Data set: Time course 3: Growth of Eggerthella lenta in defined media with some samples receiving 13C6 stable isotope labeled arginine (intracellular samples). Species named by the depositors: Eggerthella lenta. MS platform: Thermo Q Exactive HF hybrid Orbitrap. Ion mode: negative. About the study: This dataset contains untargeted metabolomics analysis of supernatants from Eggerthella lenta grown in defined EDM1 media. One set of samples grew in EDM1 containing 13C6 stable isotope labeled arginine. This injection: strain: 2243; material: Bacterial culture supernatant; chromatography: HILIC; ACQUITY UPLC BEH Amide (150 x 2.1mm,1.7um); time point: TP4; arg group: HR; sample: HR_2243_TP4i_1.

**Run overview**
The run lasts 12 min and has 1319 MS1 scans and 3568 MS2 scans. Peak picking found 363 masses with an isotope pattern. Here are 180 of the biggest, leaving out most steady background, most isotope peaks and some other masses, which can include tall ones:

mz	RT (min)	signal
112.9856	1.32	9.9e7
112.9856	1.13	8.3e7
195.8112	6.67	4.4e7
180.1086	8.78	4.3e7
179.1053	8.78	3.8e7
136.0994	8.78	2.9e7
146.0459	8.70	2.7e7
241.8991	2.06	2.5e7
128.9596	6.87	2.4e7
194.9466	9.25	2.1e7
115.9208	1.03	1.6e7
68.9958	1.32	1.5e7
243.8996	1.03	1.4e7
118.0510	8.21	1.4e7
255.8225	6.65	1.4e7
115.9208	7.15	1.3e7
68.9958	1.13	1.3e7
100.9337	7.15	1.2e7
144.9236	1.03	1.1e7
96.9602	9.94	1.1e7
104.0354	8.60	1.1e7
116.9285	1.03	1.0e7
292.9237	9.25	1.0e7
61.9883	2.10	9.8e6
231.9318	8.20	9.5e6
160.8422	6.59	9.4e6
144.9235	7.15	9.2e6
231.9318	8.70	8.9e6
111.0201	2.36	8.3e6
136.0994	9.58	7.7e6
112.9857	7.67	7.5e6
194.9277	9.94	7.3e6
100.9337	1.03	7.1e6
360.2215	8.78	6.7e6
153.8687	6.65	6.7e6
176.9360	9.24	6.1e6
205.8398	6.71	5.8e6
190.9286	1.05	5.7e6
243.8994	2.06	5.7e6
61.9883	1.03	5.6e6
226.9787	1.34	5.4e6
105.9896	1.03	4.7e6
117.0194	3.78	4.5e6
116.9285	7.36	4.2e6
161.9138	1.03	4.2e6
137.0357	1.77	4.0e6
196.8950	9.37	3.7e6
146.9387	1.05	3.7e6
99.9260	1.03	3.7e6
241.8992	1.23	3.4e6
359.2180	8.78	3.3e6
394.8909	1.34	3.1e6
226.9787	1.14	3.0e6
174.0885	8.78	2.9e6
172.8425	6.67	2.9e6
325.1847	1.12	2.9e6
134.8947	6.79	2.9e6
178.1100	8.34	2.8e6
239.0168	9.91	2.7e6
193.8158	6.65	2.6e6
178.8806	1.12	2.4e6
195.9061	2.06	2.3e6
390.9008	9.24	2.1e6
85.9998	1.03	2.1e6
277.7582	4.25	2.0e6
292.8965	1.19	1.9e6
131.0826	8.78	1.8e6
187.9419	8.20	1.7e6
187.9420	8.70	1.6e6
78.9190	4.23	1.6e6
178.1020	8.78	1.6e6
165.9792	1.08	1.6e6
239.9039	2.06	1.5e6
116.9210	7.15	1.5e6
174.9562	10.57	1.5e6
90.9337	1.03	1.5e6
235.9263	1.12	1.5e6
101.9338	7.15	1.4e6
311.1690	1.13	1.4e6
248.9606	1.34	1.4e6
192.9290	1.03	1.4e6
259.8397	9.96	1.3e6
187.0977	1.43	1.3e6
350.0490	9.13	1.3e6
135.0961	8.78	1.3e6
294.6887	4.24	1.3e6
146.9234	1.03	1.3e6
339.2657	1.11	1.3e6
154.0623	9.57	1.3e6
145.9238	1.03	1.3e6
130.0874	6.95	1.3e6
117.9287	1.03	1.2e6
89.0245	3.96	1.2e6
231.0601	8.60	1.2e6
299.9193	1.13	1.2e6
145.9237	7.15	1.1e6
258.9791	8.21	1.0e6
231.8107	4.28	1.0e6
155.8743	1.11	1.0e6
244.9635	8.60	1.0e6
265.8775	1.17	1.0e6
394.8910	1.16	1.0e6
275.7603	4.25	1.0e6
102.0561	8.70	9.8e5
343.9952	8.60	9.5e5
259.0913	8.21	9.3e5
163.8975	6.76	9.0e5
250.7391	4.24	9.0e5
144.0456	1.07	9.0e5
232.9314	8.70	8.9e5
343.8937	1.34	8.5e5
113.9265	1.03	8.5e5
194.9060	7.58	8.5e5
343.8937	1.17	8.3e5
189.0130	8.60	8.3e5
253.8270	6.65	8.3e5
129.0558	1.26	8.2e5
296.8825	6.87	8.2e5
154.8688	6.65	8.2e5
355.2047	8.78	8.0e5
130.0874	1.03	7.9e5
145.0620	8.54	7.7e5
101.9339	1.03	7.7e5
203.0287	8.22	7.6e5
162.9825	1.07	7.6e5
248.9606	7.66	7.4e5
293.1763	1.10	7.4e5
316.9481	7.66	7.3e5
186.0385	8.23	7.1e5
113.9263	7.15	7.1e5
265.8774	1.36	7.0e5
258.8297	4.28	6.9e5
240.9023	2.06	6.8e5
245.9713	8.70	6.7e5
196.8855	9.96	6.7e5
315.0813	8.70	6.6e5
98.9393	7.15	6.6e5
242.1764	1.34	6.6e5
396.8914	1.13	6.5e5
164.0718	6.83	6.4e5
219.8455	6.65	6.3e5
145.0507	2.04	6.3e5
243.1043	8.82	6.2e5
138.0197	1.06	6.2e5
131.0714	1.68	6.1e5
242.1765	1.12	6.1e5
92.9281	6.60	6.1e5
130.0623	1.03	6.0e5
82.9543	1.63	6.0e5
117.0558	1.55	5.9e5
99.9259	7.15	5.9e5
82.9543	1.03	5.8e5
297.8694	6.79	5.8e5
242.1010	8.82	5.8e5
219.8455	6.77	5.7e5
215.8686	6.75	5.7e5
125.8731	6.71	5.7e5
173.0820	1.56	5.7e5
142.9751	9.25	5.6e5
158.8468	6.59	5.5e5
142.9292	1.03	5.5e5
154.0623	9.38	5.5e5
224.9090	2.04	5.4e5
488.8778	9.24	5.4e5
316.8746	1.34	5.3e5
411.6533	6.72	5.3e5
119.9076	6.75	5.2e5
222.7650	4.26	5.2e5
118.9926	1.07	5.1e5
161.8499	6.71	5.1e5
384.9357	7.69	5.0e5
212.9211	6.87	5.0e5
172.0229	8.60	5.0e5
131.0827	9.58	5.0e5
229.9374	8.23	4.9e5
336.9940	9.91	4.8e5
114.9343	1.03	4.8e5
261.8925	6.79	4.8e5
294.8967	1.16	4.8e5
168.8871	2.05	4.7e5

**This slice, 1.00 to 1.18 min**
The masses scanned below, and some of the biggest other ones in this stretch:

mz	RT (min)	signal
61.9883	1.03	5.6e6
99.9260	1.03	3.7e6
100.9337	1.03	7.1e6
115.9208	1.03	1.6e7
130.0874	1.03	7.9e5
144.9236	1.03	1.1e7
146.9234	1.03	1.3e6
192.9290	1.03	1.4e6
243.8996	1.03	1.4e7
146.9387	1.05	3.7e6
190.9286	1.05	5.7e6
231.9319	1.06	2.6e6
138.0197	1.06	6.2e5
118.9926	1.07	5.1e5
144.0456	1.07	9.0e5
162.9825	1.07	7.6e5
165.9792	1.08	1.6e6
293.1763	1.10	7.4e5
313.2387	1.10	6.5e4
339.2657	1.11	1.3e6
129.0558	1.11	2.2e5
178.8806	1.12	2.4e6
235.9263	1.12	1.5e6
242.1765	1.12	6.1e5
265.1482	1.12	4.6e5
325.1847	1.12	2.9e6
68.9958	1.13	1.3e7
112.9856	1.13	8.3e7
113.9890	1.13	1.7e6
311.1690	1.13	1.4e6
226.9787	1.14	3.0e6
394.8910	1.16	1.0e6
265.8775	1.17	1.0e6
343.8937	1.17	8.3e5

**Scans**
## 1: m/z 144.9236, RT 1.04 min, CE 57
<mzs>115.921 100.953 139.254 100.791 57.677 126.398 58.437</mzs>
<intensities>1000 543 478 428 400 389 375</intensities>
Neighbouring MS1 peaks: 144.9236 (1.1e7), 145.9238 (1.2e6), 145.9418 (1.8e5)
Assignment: Likely inorganic or metal-containing ion. This scan alone may not settle the call.

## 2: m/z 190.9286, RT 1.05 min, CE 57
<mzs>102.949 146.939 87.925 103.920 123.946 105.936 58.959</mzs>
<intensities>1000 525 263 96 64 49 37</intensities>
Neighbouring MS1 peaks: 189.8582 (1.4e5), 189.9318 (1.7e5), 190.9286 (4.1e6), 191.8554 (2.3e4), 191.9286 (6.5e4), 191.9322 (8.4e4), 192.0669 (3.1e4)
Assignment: Likely inorganic or metal-containing ion.

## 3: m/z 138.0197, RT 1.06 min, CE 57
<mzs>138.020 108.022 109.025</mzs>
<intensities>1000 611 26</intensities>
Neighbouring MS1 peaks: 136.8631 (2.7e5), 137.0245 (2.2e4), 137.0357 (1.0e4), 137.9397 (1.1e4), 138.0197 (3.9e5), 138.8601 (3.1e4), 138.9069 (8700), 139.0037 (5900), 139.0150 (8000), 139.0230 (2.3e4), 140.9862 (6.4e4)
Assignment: C6H4NO3-; most likely C6H5NO3 as [M-H]-. No structure assigned.

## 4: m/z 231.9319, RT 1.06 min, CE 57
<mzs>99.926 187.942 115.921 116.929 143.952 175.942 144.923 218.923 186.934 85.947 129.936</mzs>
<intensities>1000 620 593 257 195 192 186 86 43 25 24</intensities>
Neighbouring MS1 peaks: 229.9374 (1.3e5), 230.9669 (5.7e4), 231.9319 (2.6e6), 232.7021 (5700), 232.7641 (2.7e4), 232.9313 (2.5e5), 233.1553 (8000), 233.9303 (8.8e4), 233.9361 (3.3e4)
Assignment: Likely inorganic or metal-containing ion.

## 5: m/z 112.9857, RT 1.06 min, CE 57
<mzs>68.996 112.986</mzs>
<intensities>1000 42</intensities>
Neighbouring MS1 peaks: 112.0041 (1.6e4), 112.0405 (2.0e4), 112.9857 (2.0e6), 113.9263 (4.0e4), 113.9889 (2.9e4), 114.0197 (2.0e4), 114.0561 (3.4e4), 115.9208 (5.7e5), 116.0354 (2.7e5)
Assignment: Likely Trifluoroacetic acid, O=C(O)C(F)(F)F (C2HF3O2, [M-H]-). Class: Carboxylic acids and derivatives. This scan alone may not settle the call.
Fragment ions: 68.996 CF3-; 112.986 C2F3O2- precursor
Chance of each structure for C2HF3O2 [M-H]-: Trifluoroacetic acid, O=C(O)C(F)(F)F 72%; other 28%

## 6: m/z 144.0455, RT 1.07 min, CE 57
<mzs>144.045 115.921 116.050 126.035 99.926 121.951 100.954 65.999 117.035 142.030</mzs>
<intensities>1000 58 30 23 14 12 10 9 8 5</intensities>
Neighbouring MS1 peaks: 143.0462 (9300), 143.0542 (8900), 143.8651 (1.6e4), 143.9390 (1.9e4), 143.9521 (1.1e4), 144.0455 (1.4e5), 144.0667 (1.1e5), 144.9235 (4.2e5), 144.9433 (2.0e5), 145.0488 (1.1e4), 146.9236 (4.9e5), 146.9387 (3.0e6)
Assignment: C9H6NO-; most likely C9H7NO as [M-H]-. No structure assigned. The spectrum may be mixed.

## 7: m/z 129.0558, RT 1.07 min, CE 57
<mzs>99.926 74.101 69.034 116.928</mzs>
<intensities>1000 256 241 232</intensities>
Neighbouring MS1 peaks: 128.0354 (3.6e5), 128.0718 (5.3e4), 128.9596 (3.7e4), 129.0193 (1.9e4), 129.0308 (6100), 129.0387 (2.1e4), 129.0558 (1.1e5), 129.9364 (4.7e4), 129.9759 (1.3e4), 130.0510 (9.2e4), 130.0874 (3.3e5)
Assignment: Composition C6H9O3-; not identified further. Much of the strong signal is not assigned to this ion.

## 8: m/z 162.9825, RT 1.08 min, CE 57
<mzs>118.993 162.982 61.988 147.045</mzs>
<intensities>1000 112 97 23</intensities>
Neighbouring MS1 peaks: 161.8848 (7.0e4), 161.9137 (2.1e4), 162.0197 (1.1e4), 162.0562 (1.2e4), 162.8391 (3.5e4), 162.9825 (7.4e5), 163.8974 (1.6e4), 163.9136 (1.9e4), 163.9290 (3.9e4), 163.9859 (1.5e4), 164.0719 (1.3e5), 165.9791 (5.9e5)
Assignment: Likely PFPrA, O=C(O)C(F)(F)C(F)(F)F (C3HF5O2, [M-H]-).
Fragment ions: 118.993 C2F5-; 162.982 C3F5O2- precursor
Chance of each structure for C3HF5O2 [M-H]-: PFPrA, O=C(O)C(F)(F)C(F)(F)F 85%; other 15%

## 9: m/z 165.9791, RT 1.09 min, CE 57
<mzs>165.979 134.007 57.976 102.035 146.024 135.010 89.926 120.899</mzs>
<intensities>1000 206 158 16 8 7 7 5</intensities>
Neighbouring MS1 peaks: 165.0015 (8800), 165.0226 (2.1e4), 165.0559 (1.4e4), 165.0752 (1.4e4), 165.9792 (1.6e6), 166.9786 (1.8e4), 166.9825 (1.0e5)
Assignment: Likely 2-Mercaptobenzothiazole, Sc1nc2ccccc2s1 (C7H5NS2, [M-H]-).
Fragment ions: 57.976 CNS-; 102.035 C7H4N-; 134.007 C7H4NS-; 165.979 C7H4NS2- precursor
Chance of each structure for C7H5NS2 [M-H]-: 2-Mercaptobenzothiazole, Sc1nc2ccccc2s1 76%; 1,2-benzodithiol-3-imine, N=c1ssc2ccccc12 6%; other 18%

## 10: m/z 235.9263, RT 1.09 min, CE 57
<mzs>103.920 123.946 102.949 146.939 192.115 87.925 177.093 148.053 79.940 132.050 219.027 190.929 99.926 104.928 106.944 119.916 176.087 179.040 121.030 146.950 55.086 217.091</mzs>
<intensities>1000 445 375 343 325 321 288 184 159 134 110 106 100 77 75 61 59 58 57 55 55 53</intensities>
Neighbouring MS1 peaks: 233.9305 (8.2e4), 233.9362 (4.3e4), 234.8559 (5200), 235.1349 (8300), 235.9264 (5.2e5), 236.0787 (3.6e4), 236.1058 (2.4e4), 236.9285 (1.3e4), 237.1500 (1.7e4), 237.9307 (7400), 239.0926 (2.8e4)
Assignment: Likely inorganic or metal-containing ion.

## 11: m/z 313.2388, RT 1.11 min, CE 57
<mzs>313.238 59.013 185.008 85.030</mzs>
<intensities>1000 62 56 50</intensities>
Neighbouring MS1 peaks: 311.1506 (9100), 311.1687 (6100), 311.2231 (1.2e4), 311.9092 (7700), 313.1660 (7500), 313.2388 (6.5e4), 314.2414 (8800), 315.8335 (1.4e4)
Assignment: Composition C18H33O4-; not identified further.
Fragment ions: 59.013 C2H3O2-; 85.030 C4H5O2-; 313.238 C18H33O4- precursor

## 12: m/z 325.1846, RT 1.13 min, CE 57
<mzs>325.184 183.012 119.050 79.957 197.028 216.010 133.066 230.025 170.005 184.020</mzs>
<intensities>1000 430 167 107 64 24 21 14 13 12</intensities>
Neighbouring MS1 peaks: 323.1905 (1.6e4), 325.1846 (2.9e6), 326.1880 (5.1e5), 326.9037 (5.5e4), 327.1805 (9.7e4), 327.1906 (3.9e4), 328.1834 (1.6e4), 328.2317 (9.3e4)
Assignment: C18H29O3S-; most likely C18H30O3S as [M-H]-. No structure assigned. Class: Benzene and substituted derivatives.
Fragment ions: 119.050 C8H7O-; 133.066 C9H9O-; 183.012 C8H7O3S-; 197.028 C9H9O3S-; 325.184 C18H29O3S- precursor
Chance of each structure for C18H30O3S [M-H]-: 4-dodecan-3-ylbenzenesulfonic acid, CCCCCCCCCC(CC)c1ccc(S(=O)(=O)O)cc1 14%; 2-dodecan-3-ylbenzenesulfonic acid, CCCCCCCCCC(CC)c1ccccc1S(=O)(=O)O 5%; 4-dodecan-2-ylbenzenesulfonic acid, CCCCCCCCCCC(C)c1ccc(S(=O)(=O)O)cc1 5%; other 76%

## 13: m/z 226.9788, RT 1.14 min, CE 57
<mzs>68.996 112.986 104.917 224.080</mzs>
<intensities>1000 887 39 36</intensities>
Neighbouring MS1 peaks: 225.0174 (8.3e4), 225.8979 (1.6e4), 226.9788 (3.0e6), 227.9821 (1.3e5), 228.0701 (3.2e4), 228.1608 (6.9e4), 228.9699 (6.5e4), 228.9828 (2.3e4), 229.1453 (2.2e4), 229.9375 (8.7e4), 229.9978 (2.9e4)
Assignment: Appears at about the same time as scan 5, and the two masses fit one molecule, C2HF3O2, as [M-H]- there and [2M-H]- here. The ion is then C4HF6O4-.
Fragment ions: 68.996 CF3-; 112.986 C2F3O2-

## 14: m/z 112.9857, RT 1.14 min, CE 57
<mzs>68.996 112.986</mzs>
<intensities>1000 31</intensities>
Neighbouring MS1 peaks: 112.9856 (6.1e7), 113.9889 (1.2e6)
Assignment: Likely Trifluoroacetic acid, O=C(O)C(F)(F)F (C2HF3O2, [M-H]-). Class: Carboxylic acids and derivatives. This scan alone may not settle the call.
Fragment ions: 68.996 CF3-; 112.986 C2F3O2- precursor
Chance of each structure for C2HF3O2 [M-H]-: Trifluoroacetic acid, O=C(O)C(F)(F)F 72%; other 28%

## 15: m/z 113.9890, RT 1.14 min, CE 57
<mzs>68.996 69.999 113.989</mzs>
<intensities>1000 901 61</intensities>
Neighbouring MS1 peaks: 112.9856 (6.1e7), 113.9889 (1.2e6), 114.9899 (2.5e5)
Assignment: Likely Trifluoroacetic acid, O=C(O)C(F)(F)F (C2HF3O2, [M-H]-). Class: Carboxylic acids and derivatives. The selected precursor is its M+1 isotope peak.

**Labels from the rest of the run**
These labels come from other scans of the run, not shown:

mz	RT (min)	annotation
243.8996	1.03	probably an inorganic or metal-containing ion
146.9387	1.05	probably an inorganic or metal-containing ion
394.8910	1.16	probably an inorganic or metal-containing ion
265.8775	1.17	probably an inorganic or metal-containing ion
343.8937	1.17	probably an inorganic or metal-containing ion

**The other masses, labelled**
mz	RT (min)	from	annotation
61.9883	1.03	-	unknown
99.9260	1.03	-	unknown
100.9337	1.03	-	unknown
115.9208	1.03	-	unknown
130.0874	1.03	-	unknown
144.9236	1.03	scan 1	probably an inorganic or metal-containing ion
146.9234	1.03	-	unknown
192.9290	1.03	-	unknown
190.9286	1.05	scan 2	probably an inorganic or metal-containing ion
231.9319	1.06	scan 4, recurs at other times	probably an inorganic or metal-containing ion (perhaps background, or a peak's tail)
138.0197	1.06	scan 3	probably C6H5NO3 [M-H]-
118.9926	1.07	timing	probably an in-source fragment of the molecule that gives 162.9825 (likely PFPrA)
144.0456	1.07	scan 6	probably C9H7NO [M-H]- (the spectrum may be mixed)
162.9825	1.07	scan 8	likely PFPrA, C3HF5O2 [M-H]-
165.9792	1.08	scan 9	likely 2-Mercaptobenzothiazole, C7H5NS2 [M-H]-, usually a lab contaminant
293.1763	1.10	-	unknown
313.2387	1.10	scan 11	C18H33O4-
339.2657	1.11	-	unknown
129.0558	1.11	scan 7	probably C6H9O3- (the spectrum may be mixed)
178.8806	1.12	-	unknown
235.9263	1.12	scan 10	probably an inorganic or metal-containing ion
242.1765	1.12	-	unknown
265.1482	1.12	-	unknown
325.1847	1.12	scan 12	probably C18H30O3S [M-H]-
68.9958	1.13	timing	probably an in-source fragment of the molecule that gives 112.9856 (likely Trifluoroacetic acid), usually a lab contaminant
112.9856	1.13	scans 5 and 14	likely Trifluoroacetic acid, C2HF3O2 [M-H]-, usually a lab contaminant
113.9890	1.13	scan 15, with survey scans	probably an isotope peak of 112.9856
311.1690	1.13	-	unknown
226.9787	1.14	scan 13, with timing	probably [2M-H]- of the molecule that gives 112.9856 (likely Trifluoroacetic acid), usually a lab contaminant

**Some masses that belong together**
- At 1.07 min, 2 masses probably come from one molecule, likely PFPrA (C3HF5O2): 162.9825 [M-H]- and 118.9926 fragment.
- At 1.13 min, 3 masses probably come from one molecule, likely Trifluoroacetic acid (C2HF3O2), usually a lab contaminant: 112.9856 [M-H]-, 226.9787 [2M-H]- and 68.9958 fragment.